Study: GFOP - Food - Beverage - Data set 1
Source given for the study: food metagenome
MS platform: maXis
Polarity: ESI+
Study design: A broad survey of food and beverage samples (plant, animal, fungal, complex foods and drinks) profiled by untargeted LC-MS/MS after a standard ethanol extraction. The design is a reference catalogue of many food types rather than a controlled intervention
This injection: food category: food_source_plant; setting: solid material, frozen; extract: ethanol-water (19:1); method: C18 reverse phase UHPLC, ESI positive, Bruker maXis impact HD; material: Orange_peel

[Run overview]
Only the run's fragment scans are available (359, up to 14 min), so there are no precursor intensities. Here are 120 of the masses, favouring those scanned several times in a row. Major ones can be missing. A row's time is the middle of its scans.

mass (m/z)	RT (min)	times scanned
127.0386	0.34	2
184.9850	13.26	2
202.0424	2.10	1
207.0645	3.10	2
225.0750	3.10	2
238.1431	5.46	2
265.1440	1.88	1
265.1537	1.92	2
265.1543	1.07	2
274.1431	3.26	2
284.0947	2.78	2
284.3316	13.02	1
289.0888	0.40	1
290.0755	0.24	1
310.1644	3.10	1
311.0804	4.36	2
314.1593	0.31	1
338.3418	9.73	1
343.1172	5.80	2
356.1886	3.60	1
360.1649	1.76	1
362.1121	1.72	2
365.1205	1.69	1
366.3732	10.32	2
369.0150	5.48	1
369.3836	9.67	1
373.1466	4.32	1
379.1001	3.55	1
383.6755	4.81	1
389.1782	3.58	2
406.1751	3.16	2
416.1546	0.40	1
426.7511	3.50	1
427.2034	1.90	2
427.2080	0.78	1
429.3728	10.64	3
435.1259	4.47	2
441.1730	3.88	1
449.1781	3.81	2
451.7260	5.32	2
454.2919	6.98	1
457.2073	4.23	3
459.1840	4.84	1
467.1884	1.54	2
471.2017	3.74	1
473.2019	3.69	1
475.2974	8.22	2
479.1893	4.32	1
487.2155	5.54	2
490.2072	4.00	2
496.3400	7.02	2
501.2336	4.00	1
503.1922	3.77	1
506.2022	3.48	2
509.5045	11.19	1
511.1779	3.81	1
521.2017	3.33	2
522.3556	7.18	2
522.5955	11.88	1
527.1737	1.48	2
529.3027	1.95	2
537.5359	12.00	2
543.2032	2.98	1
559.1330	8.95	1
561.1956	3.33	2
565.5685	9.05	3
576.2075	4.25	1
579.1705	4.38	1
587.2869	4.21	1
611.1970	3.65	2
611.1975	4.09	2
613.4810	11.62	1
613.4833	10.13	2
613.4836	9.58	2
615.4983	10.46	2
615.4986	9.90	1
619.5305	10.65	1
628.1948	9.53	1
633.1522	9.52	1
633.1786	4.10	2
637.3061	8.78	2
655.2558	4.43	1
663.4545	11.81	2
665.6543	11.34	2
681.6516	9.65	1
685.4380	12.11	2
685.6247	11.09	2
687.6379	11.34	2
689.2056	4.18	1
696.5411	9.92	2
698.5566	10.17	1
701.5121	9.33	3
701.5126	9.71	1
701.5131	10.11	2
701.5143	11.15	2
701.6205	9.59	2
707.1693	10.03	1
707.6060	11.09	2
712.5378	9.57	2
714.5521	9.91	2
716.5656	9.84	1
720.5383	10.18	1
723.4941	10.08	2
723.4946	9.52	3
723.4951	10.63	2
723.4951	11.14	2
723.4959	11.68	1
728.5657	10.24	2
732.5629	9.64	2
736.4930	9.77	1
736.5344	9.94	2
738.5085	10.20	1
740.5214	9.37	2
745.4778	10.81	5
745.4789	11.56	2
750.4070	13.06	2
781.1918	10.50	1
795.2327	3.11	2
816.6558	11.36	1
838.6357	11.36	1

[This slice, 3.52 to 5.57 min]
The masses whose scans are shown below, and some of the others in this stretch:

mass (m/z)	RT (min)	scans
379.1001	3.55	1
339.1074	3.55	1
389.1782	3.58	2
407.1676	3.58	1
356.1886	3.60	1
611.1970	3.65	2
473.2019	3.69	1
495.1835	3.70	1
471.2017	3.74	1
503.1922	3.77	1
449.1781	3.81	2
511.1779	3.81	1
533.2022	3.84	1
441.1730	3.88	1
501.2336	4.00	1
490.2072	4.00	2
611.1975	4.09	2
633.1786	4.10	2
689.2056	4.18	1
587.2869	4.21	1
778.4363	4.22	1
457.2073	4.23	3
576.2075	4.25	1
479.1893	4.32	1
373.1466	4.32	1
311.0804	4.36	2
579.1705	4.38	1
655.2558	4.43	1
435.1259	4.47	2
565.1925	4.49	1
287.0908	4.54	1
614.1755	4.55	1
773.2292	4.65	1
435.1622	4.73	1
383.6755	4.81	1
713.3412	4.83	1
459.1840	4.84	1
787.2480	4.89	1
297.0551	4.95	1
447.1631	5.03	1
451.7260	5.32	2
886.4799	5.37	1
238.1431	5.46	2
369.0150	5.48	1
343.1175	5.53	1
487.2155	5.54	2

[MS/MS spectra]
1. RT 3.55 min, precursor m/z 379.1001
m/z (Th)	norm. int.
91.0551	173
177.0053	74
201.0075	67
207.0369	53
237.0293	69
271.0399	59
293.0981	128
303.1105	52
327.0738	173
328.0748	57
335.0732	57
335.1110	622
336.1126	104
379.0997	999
Tentatively O=C(O)CC(=O)OCC1OC(OCc2ccccc2)C(O)C(O)C1O or a related isomer (C16H20O9, [M+Na]+). Confidence 0.66.
Peak formulas, by exact mass: 271.0399 C9H12NaO8+ | 293.0981 C13H18NaO6+ (loss of C3H2O3) | 335.1110 C15H20NaO7+ (loss of CO2) | 379.0997 C16H20NaO9+ precursor

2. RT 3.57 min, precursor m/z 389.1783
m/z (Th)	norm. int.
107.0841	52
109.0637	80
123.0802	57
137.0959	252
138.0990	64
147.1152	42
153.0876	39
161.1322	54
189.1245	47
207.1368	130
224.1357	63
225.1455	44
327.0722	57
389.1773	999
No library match. No confident formula. By mass alone: 161.1322 C12H17+.

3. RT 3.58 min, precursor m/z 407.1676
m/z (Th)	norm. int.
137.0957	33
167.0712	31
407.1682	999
Ion C19H28NaO8+, likely [M+Na]+ of C19H28O8; structure open. Another ion of the same compound would help confirm this. Confidence 0.91.
Peak formulas, by exact mass: 137.0957 C9H13O+ | 407.1682 C19H28NaO8+ precursor

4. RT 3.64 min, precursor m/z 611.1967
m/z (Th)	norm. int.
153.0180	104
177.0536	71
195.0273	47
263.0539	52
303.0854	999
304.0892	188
Tentatively Hesperidin, COc1ccc(C2CC(=O)c3c(O)cc(OC4OC(COC5OC(C)C(O)C(O)C5O)C(O)C(O)C4O)cc3O2)cc1O or a related isomer (C28H34O15, [M+H]+). Confidence 0.52. Class: Flavonoids.
Peak formulas, by exact mass: 153.0180 C7H5O4+ | 177.0536 C10H9O3+ | 195.0273 C9H7O5+ | 263.0539 C13H11O6+ | 303.0854 C16H15O6+

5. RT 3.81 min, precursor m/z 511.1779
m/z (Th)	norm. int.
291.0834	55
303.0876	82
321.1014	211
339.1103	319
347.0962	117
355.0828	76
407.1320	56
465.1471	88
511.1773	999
Tentative composition C22H32NaO12+. This scan alone may not settle the call. Confidence 0.86.
Peak formulas, by exact mass: 321.1014 C9H21O12+ | 355.0828 C10H20NaO12+ | 511.1773 C22H32NaO12+ precursor
Ranked candidates for C22H32O12 [M+Na]+: CCC(=O)c1ccc(OC2OC(COC3OC(C)C(O)C(O)C3O)C(O)C(O)C2O)c(OC)c1 0.09 | C=CCc1cc(OC)c(O)c(OC2OC(COC3OC(C)C(O)C(O)C3O)C(O)C(O)C2O)c1 0.06 | not listed 0.85

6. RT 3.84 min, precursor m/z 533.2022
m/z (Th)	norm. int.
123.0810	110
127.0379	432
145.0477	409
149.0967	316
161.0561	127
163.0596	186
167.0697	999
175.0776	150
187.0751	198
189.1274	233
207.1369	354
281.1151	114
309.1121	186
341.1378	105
Ion C27H33O11+, likely [M+H-H2O]+ of C27H34O12; structure open. This scan alone may not settle the call. Confidence 0.81.
Peak formulas, by exact mass: 123.0810 C8H11O+ | 127.0379 C6H7O3+ | 149.0967 C10H13O+ | 163.0596 C6H11O5+ | 167.0697 C9H11O3+ | 187.0751 C12H11O2+ | 189.1274 C13H17O+ | 207.1369 C13H19O2+ | 281.1151 C18H17O3+ | 309.1121 C19H17O4+ | 341.1378 C20H21O5+
Ranked candidates for C27H34O12 [M+H-H2O]+: COc1cc(C2Oc3c(OC)cc(C=CCOC4OC(CO)C(O)C(O)C4O)cc3C2CO)cc(OC)c1O (in silico) 0.07 | COc1cc(C2Oc3c(OC)cc(C=CCO)cc3C2COC2OC(CO)C(O)C(O)C2O)cc(OC)c1O 0.06 | Scorzonoside, COc1cc(C2Oc3c(OC)cc(C=CCO)cc3C2CO)cc(OC)c1OC1OC(CO)C(O)C(O)C1O 0.05 | not listed 0.82

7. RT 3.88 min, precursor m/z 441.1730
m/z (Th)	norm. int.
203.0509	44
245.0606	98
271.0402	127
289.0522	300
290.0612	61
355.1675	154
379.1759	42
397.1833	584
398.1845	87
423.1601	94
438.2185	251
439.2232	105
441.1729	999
Ion C19H30NaO10+, likely [M+Na]+ of C19H30O10; structure open. Confidence 0.89.
Peak formulas, by exact mass: 203.0509 C6H12NaO6+ | 271.0402 C9H12NaO8+ | 289.0522 C9H14NaO9+ | 397.1833 C18H30NaO8+ (loss of CO2) | 423.1601 C19H28NaO9+ (loss of H2O) | 441.1729 C19H30NaO10+ precursor

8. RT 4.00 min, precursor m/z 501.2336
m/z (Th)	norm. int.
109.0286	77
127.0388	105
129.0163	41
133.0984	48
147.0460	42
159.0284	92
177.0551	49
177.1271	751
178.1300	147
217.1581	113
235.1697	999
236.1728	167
Ion C24H37O11+, likely [M+H]+ of C24H36O11; structure open. Confidence 0.91.
Peak formulas, by exact mass: 109.0286 C6H5O2+ | 127.0388 C6H7O3+ | 159.0284 C6H7O5+ | 177.0551 C10H9O3+ | 177.1271 C12H17O+ | 217.1581 C15H21O+ | 235.1697 C15H23O2+

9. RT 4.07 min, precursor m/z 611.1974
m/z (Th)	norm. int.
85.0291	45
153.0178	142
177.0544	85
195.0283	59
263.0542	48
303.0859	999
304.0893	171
Tentatively Hesperidin, COc1ccc(C2CC(=O)c3c(O)cc(OC4OC(COC5OC(C)C(O)C(O)C5O)C(O)C(O)C4O)cc3O2)cc1O or a related isomer (C28H34O15, [M+H]+). Confidence 0.52. Class: Flavonoids.
Peak formulas, by exact mass: 85.0291 C4H5O2+ | 153.0178 C7H5O4+ | 177.0544 C10H9O3+ | 195.0283 C9H7O5+ | 263.0542 C13H11O6+ | 303.0859 C16H15O6+

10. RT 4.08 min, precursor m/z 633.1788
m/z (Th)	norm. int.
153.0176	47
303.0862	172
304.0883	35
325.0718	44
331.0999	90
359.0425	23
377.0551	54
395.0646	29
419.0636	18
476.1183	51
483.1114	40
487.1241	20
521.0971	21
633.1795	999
Elutes with scan 9, and the two masses fit one molecule, C28H34O15, as [M+H]+ there and [M+Na]+ here. Going by this scan only: Likely Neohesperidin, COc1ccc(C2CC(=O)c3c(O)cc(OC4OC(CO)C(O)C(O)C4OC4OC(C)C(O)C(O)C4O)cc3O2)cc1O or a close isomer (C28H34O15, [M+Na]+). Confidence 0.88. Class: Flavonoids.
Peak formulas, by exact mass: 153.0176 C7H5O4+ | 303.0862 C16H15O6+ | 487.1241 C24H23O11+ | 633.1795 C28H34NaO15+ precursor
Ranked candidates for C28H34O15 [M+Na]+: Neohesperidin, COc1ccc(C2CC(=O)c3c(O)cc(OC4OC(CO)C(O)C(O)C4OC4OC(C)C(O)C(O)C4O)cc3O2)cc1O 0.10 | Hesperidin, COc1ccc(C2CC(=O)c3c(O)cc(OC4OC(COC5OC(C)C(O)C(O)C5O)C(O)C(O)C4O)cc3O2)cc1O 0.06 | COc1cc(C2CC(=O)c3c(O)cc(OC4OC(CO)C(O)C(O)C4OC4OC(C)C(O)C(O)C4O)cc3O2)ccc1O 0.06 | COc1ccc(C=CC(=O)c2c(O)cc(OC3OC(CO)C(O)C(O)C3OC3OC(C)C(O)C(O)C3O)cc2O)cc1O 0.06 | Clematin, COc1cc(C2CC(=O)c3c(O)cc(OC4OC(COC5OC(C)C(O)C(O)C5O)C(O)C(O)C4O)cc3O2)ccc1O 0.04 | not listed 0.68

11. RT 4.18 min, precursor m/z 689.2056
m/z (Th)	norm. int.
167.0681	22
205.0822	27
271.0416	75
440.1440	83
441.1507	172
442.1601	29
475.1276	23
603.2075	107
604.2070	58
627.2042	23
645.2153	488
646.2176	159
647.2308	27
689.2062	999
Ion C31H38NaO16+, likely [M+Na]+ of C31H38O16; structure open. Confidence 0.95.
Peak formulas, by exact mass: 167.0681 C7H12NaO3+ | 205.0822 C10H14NaO3+ | 271.0416 C9H12NaO8+ | 603.2075 C30H35O13+ (loss of CH3NaO3) | 604.2070 C28H37NaO13+• | 627.2042 C30H36NaO13+ (loss of CH2O3) | 645.2153 C30H38NaO14+ (loss of CO2) | 689.2062 C31H38NaO16+ precursor

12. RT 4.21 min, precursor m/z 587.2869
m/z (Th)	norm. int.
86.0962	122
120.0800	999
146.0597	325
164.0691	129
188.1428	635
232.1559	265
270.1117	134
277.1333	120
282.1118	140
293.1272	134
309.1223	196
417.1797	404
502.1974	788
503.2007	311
Ion C33H39N4O6+, likely [M+H]+ of C33H38N4O6; structure open. Confidence 0.87. Class: Carboxylic acids and derivatives.
Peak formulas, by exact mass: 86.0962 C5H12N+ | 120.0800 C8H10N+ | 146.0597 C9H8NO+ | 188.1428 C13H18N+ | 232.1559 C14H20N2O+• | 270.1117 C16H16NO3+ | 277.1333 C18H17N2O+ | 282.1118 C17H16NO3+ | 293.1272 C18H17N2O2+ | 309.1223 C18H17N2O3+ | 417.1797 C25H25N2O4+ | 502.1974 C28H28N3O6+ (loss of C5H11N)

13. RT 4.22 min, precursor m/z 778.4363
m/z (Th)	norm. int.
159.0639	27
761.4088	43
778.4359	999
Ion C38H56N11O7+, likely [M+H]+ of C38H55N11O7; structure open. Confidence 0.77. Class: Carboxylic acids and derivatives. This scan alone may not settle the call.
Peak formulas, by exact mass: 159.0639 C7H11O4+ | 761.4088 C38H53N10O7+ (loss of NH3) | 778.4359 C38H56N11O7+ precursor

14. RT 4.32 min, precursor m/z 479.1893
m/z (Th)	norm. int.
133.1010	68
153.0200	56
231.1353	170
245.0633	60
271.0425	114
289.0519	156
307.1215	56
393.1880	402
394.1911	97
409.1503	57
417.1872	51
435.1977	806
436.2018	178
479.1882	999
Ion C22H32NaO10+, likely [M+Na]+ of C22H32O10; structure open. Confidence 0.94.
Peak formulas, by exact mass: 133.1010 C10H13+ | 231.1353 C13H20NaO2+ | 289.0519 C9H14NaO9+ | 393.1880 C19H30NaO7+ (loss of C3H2O3) | 409.1503 C20H25O9+ | 417.1872 C21H30NaO7+ (loss of CH2O3) | 435.1977 C21H32NaO8+ (loss of CO2) | 479.1882 C22H32NaO10+ precursor
Ranked candidates for C22H32O10 [M+Na]+: CC1=CC(=O)CC(C)(C)C1C=CC(C)OC1OC(COC(=O)CC(=O)O)C(O)C(O)C1O (in silico) 0.19 | not listed 0.81

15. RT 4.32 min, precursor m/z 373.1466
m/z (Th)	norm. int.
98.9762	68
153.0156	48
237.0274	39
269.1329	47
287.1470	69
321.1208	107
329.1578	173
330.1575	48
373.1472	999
Ion C15H26NaO9+, likely [M+Na]+ of C15H26O9; structure open.

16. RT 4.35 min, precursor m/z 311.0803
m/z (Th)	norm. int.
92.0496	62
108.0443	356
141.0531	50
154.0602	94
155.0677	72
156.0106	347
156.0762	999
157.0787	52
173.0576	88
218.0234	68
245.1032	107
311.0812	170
[M+H]+ of C12H14N4O4S, probably Sulfadimethoxine, COc1cc(NS(=O)(=O)c2ccc(N)cc2)nc(OC)n1. Confidence 0.79. Class: Benzene and substituted derivatives.
Peak formulas, by exact mass: 92.0496 C6H6N+ from *c1ccc(N)cc1 | 108.0443 C6H6NO+ | 154.0602 C6H8N3O2+ from *Nc1cc(OC)nc(OC)n1 | 156.0106 C6H6NO2S+ from *S(=O)(=O)c1ccc(N)cc1 | 156.0762 C6H10N3O2+ from *Nc1cc(OC)nc(OC)n1 | 218.0234 C6H8N3O4S+ from *S(=O)(=O)Nc1cc(OC)nc(OC)n1 | 245.1032 C12H13N4O2+ (loss of H2O2S) | 311.0812 C12H15N4O4S+ precursor
Ranked candidates for C12H14N4O4S [M+H]+: Sulfadimethoxine, COc1cc(NS(=O)(=O)c2ccc(N)cc2)nc(OC)n1 0.79 | sulphamoprine, COc1cc(OC)nc(NS(=O)(=O)c2ccc(N)cc2)n1 0.09 | Sulfadoxine, COc1ncnc(NS(=O)(=O)c2ccc(N)cc2)c1OC 0.05 | not listed 0.07

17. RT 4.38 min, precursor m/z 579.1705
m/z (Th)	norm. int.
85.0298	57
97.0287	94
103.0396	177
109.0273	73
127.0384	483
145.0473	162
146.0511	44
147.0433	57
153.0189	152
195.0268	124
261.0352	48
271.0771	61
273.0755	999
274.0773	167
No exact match. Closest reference: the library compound, CC(O)(CC(=O)O)CC(=O)OCC1OC(Oc2c(-c3ccc(O)cc3)oc3cc(O)cc(O)c3c2=O)C(O)C(O)C1O ([M+H]+ 593.1501), shifted by -13.9793 (+H2 -O). Likely C27H30O14, observed as [M+H]+. The link is tentative.
Peak formulas, by exact mass: 103.0396 C4H7O3+ | 109.0273 C6H5O2+ | 127.0384 C6H7O3+ | 273.0755 C15H13O5+

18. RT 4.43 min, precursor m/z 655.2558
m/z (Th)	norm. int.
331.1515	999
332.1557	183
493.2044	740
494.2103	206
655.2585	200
Tentative composition C29H44NaO15+. Confidence 0.72.
Peak formulas, by exact mass: 331.1515 C17H24NaO5+ | 655.2585 C29H44NaO15+ precursor

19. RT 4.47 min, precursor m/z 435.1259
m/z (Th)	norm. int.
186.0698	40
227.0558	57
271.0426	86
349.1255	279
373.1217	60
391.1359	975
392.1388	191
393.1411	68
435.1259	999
Ion C19H24NaO10+, likely [M+Na]+ of C19H24O10; structure open. Confidence 0.96.
Peak formulas, by exact mass: 227.0558 C10H11O6+ | 349.1255 C16H22NaO7+ (loss of C3H2O3) | 391.1359 C18H24NaO8+ (loss of CO2) | 435.1259 C19H24NaO10+ precursor
Ranked candidates for C19H24O10 [M+Na]+: C=CCc1ccc(OC2OC(COC(=O)CC(=O)O)C(O)C(O)C2O)c(OC)c1 0.45 | not listed 0.55

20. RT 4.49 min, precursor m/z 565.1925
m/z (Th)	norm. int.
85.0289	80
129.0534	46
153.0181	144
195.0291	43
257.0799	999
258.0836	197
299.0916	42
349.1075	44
Tentatively CC1OC(OCC2OC(Oc3cc(O)c4c(c3)OC(c3ccccc3)CC4=O)C(O)C(O)C2O)C(O)C(O)C1O or a related isomer (C27H32O13, [M+H]+). Confidence 0.52. Class: Flavonoids.
Peak formulas, by exact mass: 85.0289 C4H5O2+ | 129.0534 C6H9O3+ | 153.0181 C7H5O4+ | 195.0291 C9H7O5+ | 257.0799 C15H13O4+ | 299.0916 C17H15O5+
Ranked candidates for C27H32O13 [M+H]+: CC1OC(OCC2OC(Oc3cc(O)c4c(c3)OC(c3ccccc3)CC4=O)C(O)C(O)C2O)C(O)C(O)C1O 0.24 | Pinocembrin 7-rhamnosylglucoside, CC1OC(OC2C(Oc3cc(O)c4c(c3)OC(c3ccccc3)CC4=O)OC(CO)C(O)C2O)C(O)C(O)C1O 0.17 | CC1OC(OC2C(O)C(CO)OC(Oc3cc(O)c4c(c3)OC(c3ccccc3)CC4=O)C2O)C(O)C(O)C1O 0.04 | not listed 0.55

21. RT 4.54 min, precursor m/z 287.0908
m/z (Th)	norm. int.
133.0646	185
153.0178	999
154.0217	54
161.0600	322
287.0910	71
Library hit: isosakuranetin; C16H14O5; [M+H]+; c1cc(OC)ccc1C1CC(=O)c2c(O)cc(O)cc2O1. Belongs to Phenylpropanoids and polyketides / Flavonoids.
Peak formulas, by exact mass: 133.0646 C9H9O+ | 153.0178 C7H5O4+ | 161.0600 C10H9O2+ | 287.0910 C16H15O5+ precursor

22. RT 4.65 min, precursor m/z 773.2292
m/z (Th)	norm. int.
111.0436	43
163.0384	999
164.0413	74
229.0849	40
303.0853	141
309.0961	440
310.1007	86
Tentatively COc1ccc(C2CC(=O)c3c(O)cc(OC4OC(COC5OC(C)C(O)C(O)C5O)C(O)C(OC(=O)C=Cc5ccc(O)c(O)c5)C4O)cc3O2)cc1O or a related isomer (C37H40O18, [M+H]+). Confidence 0.51.
Peak formulas, by exact mass: 111.0436 C6H7O2+ | 163.0384 C9H7O3+ | 229.0849 C14H13O3+ | 303.0853 C16H15O6+ | 309.0961 C15H17O7+

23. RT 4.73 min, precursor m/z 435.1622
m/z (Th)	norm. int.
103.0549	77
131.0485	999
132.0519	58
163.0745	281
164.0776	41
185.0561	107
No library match. Ranked ion formulas (unconfirmed): C17H27N2O11+, score 0.10. By mass alone: 103.0549 C8H7+.

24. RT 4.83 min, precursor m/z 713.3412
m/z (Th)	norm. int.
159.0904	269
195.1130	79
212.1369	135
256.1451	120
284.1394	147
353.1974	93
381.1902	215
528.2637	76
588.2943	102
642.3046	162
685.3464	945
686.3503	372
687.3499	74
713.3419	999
Ion C37H45N8O7+, likely [M+H]+ of C37H44N8O7; structure open. Confidence 0.98. Class: Carboxylic acids and derivatives.
Peak formulas, by exact mass: 159.0904 C10H11N2+ | 195.1130 C10H15N2O2+ | 212.1369 C8H16N6O+• | 284.1394 C16H18N3O2+ | 353.1974 C20H25N4O2+ | 685.3464 C36H45N8O6+ (loss of CO) | 713.3419 C37H45N8O7+ precursor
Ranked candidates for C37H44N8O7 [M+H]+: CC1NC(=O)CNC(=O)CNC(=O)C(Cc2ccccc2)NC(=O)C(Cc2c[nH]c3ccccc23)NC(=O)C2CCCN2C(=O)C2CCCN2C1=O (in silico) 0.21 | not listed 0.79

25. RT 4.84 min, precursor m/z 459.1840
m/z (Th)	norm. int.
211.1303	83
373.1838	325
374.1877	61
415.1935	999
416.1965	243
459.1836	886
Ion C19H32NaO11+, likely [M+Na]+ of C19H32O11; structure open. Confidence 0.91.
Peak formulas, by exact mass: 211.1303 C10H20NaO3+ | 415.1935 C18H32NaO9+ (loss of CO2) | 459.1836 C19H32NaO11+ precursor

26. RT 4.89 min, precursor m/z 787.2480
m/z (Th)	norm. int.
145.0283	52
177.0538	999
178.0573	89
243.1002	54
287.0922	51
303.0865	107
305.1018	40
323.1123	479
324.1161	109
The ion is C38H43O18+. Confidence 0.98. Class: Flavonoids.
Peak formulas, by exact mass: 145.0283 C9H5O2+ | 177.0538 C10H9O3+ | 243.1002 C15H15O3+ | 287.0922 C16H15O5+ | 303.0865 C16H15O6+ | 305.1018 C16H17O6+ | 323.1123 C16H19O7+

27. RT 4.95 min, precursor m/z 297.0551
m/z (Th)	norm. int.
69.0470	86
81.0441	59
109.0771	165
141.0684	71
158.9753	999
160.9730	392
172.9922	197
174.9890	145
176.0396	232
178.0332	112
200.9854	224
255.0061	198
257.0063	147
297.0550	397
C14H14Cl2N2O, seen as [M+H]+; assigned to imazalil, C=CCOC(Cn1ccnc1)c1ccc(Cl)cc1Cl. Confidence 1.00. Class: Benzene and substituted derivatives.
Peak formulas, by exact mass: 81.0441 C4H5N2+ from *Cn1ccnc1 | 141.0684 C11H9+ | 158.9753 C7H5Cl2+ | 172.9922 C8H7Cl2+ | 200.9854 C9H7Cl2O+ (loss of C5H8N2) | 255.0061 C11H9Cl2N2O+ (loss of C3H6) | 297.0550 C14H15Cl2N2O+ precursor
Ranked candidates for C14H14Cl2N2O [M+H]+: imazalil, C=CCOC(Cn1ccnc1)c1ccc(Cl)cc1Cl 1.00 | not listed 0.00

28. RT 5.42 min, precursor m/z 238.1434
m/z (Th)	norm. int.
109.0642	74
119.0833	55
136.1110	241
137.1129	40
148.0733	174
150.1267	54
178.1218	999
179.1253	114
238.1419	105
Ion C13H20NO3+, likely [M+H]+ of C13H19NO3; structure open. Confidence 0.85.
Peak formulas, by exact mass: 109.0642 C7H9O+ | 136.1110 C9H14N+ | 150.1267 C10H16N+ (loss of C3H4O3) | 178.1218 C11H16NO+ (loss of C2H4O2) | 238.1419 C13H20NO3+ precursor

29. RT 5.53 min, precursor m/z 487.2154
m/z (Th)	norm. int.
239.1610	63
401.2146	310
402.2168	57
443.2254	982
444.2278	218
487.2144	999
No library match. No confident formula. Neutral losses: CO2 to 443.2254, C3H2O3 to 401.2146.

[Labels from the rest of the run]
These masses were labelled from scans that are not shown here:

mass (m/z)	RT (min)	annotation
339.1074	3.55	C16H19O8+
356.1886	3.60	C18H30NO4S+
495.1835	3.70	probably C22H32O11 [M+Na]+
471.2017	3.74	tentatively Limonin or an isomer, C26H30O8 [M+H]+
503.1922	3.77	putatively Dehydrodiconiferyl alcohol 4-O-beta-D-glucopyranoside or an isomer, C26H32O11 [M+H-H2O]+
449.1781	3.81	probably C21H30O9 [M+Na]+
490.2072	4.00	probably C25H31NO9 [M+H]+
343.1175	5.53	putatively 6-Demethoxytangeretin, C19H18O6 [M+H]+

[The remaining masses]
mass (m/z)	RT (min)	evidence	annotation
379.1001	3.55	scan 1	tentatively O=C(O)CC(=O)OCC1OC(OCc2ccccc2)C(O)C(O)C1O or an isomer, C16H20O9 [M+Na]+
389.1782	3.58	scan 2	unknown
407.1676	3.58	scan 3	probably C19H28O8 [M+Na]+
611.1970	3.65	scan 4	tentatively Hesperidin or an isomer, C28H34O15 [M+H]+
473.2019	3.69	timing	probably [M+H]+ of the molecule that gives 495.1835 (C22H32O11)
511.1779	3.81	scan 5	tentatively C22H32NaO12+
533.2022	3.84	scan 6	probably C27H34O12 [M+H-H2O]+
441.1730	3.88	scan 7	probably C19H30O10 [M+Na]+
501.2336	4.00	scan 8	probably C24H36O11 [M+H]+
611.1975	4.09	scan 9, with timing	tentatively Hesperidin or an isomer, C28H34O15 [M+H]+, though it may just be [M+H]+ of the molecule that gives 633.1786 (likely Neohesperidin or an isomer)
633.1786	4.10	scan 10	likely Neohesperidin or an isomer, C28H34O15 [M+Na]+
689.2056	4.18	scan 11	probably C31H38O16 [M+Na]+
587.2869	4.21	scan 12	probably C33H38N4O6 [M+H]+
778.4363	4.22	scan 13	probably C38H55N11O7 [M+H]+
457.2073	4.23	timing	probably [M+H]+ of the molecule that gives 479.1893 (C22H32O10)
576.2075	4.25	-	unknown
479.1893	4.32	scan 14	probably C22H32O10 [M+Na]+
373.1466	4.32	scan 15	probably C15H26O9 [M+Na]+
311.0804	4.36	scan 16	likely Sulfadimethoxine, C12H14N4O4S [M+H]+, often an added standard
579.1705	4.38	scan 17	probably C27H30O14 [M+H]+
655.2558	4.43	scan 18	tentatively C29H44NaO15+
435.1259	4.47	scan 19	probably C19H24O10 [M+Na]+
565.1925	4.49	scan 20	tentatively CC1OC(OCC2OC(Oc3cc(O)c4c(c3)OC(c3ccccc3)CC4=O)C(O)C(O)C2O)C(O)C(O)C1O or an isomer, C27H32O13 [M+H]+
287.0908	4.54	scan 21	putatively isosakuranetin, C16H14O5 [M+H]+
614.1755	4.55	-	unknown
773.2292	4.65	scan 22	tentatively COc1ccc(C2CC(=O)c3c(O)cc(OC4OC(COC5OC(C)C(O)C(O)C5O)C(O)C(OC(=O)C=Cc5ccc(O)c(O)c5)C4O)cc3O2)cc1O or an isomer, C37H40O18 [M+H]+
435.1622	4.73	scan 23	unknown
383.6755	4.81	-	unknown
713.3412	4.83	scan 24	probably C37H44N8O7 [M+H]+
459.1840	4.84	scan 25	probably C19H32O11 [M+Na]+
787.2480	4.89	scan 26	C38H43O18+
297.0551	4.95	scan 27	imazalil, C14H14Cl2N2O [M+H]+
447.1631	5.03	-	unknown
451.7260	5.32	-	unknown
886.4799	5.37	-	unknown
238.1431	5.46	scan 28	probably C13H19NO3 [M+H]+
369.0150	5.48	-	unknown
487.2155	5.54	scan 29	unknown

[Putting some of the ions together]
- At 3.70 min, 2 masses probably come from one molecule, C22H32O11: 495.1835 [M+Na]+ and 473.2019 [M+H]+.
- At 4.32 min, 2 masses probably come from one molecule, C22H32O10: 479.1893 [M+Na]+ and 457.2073 [M+H]+.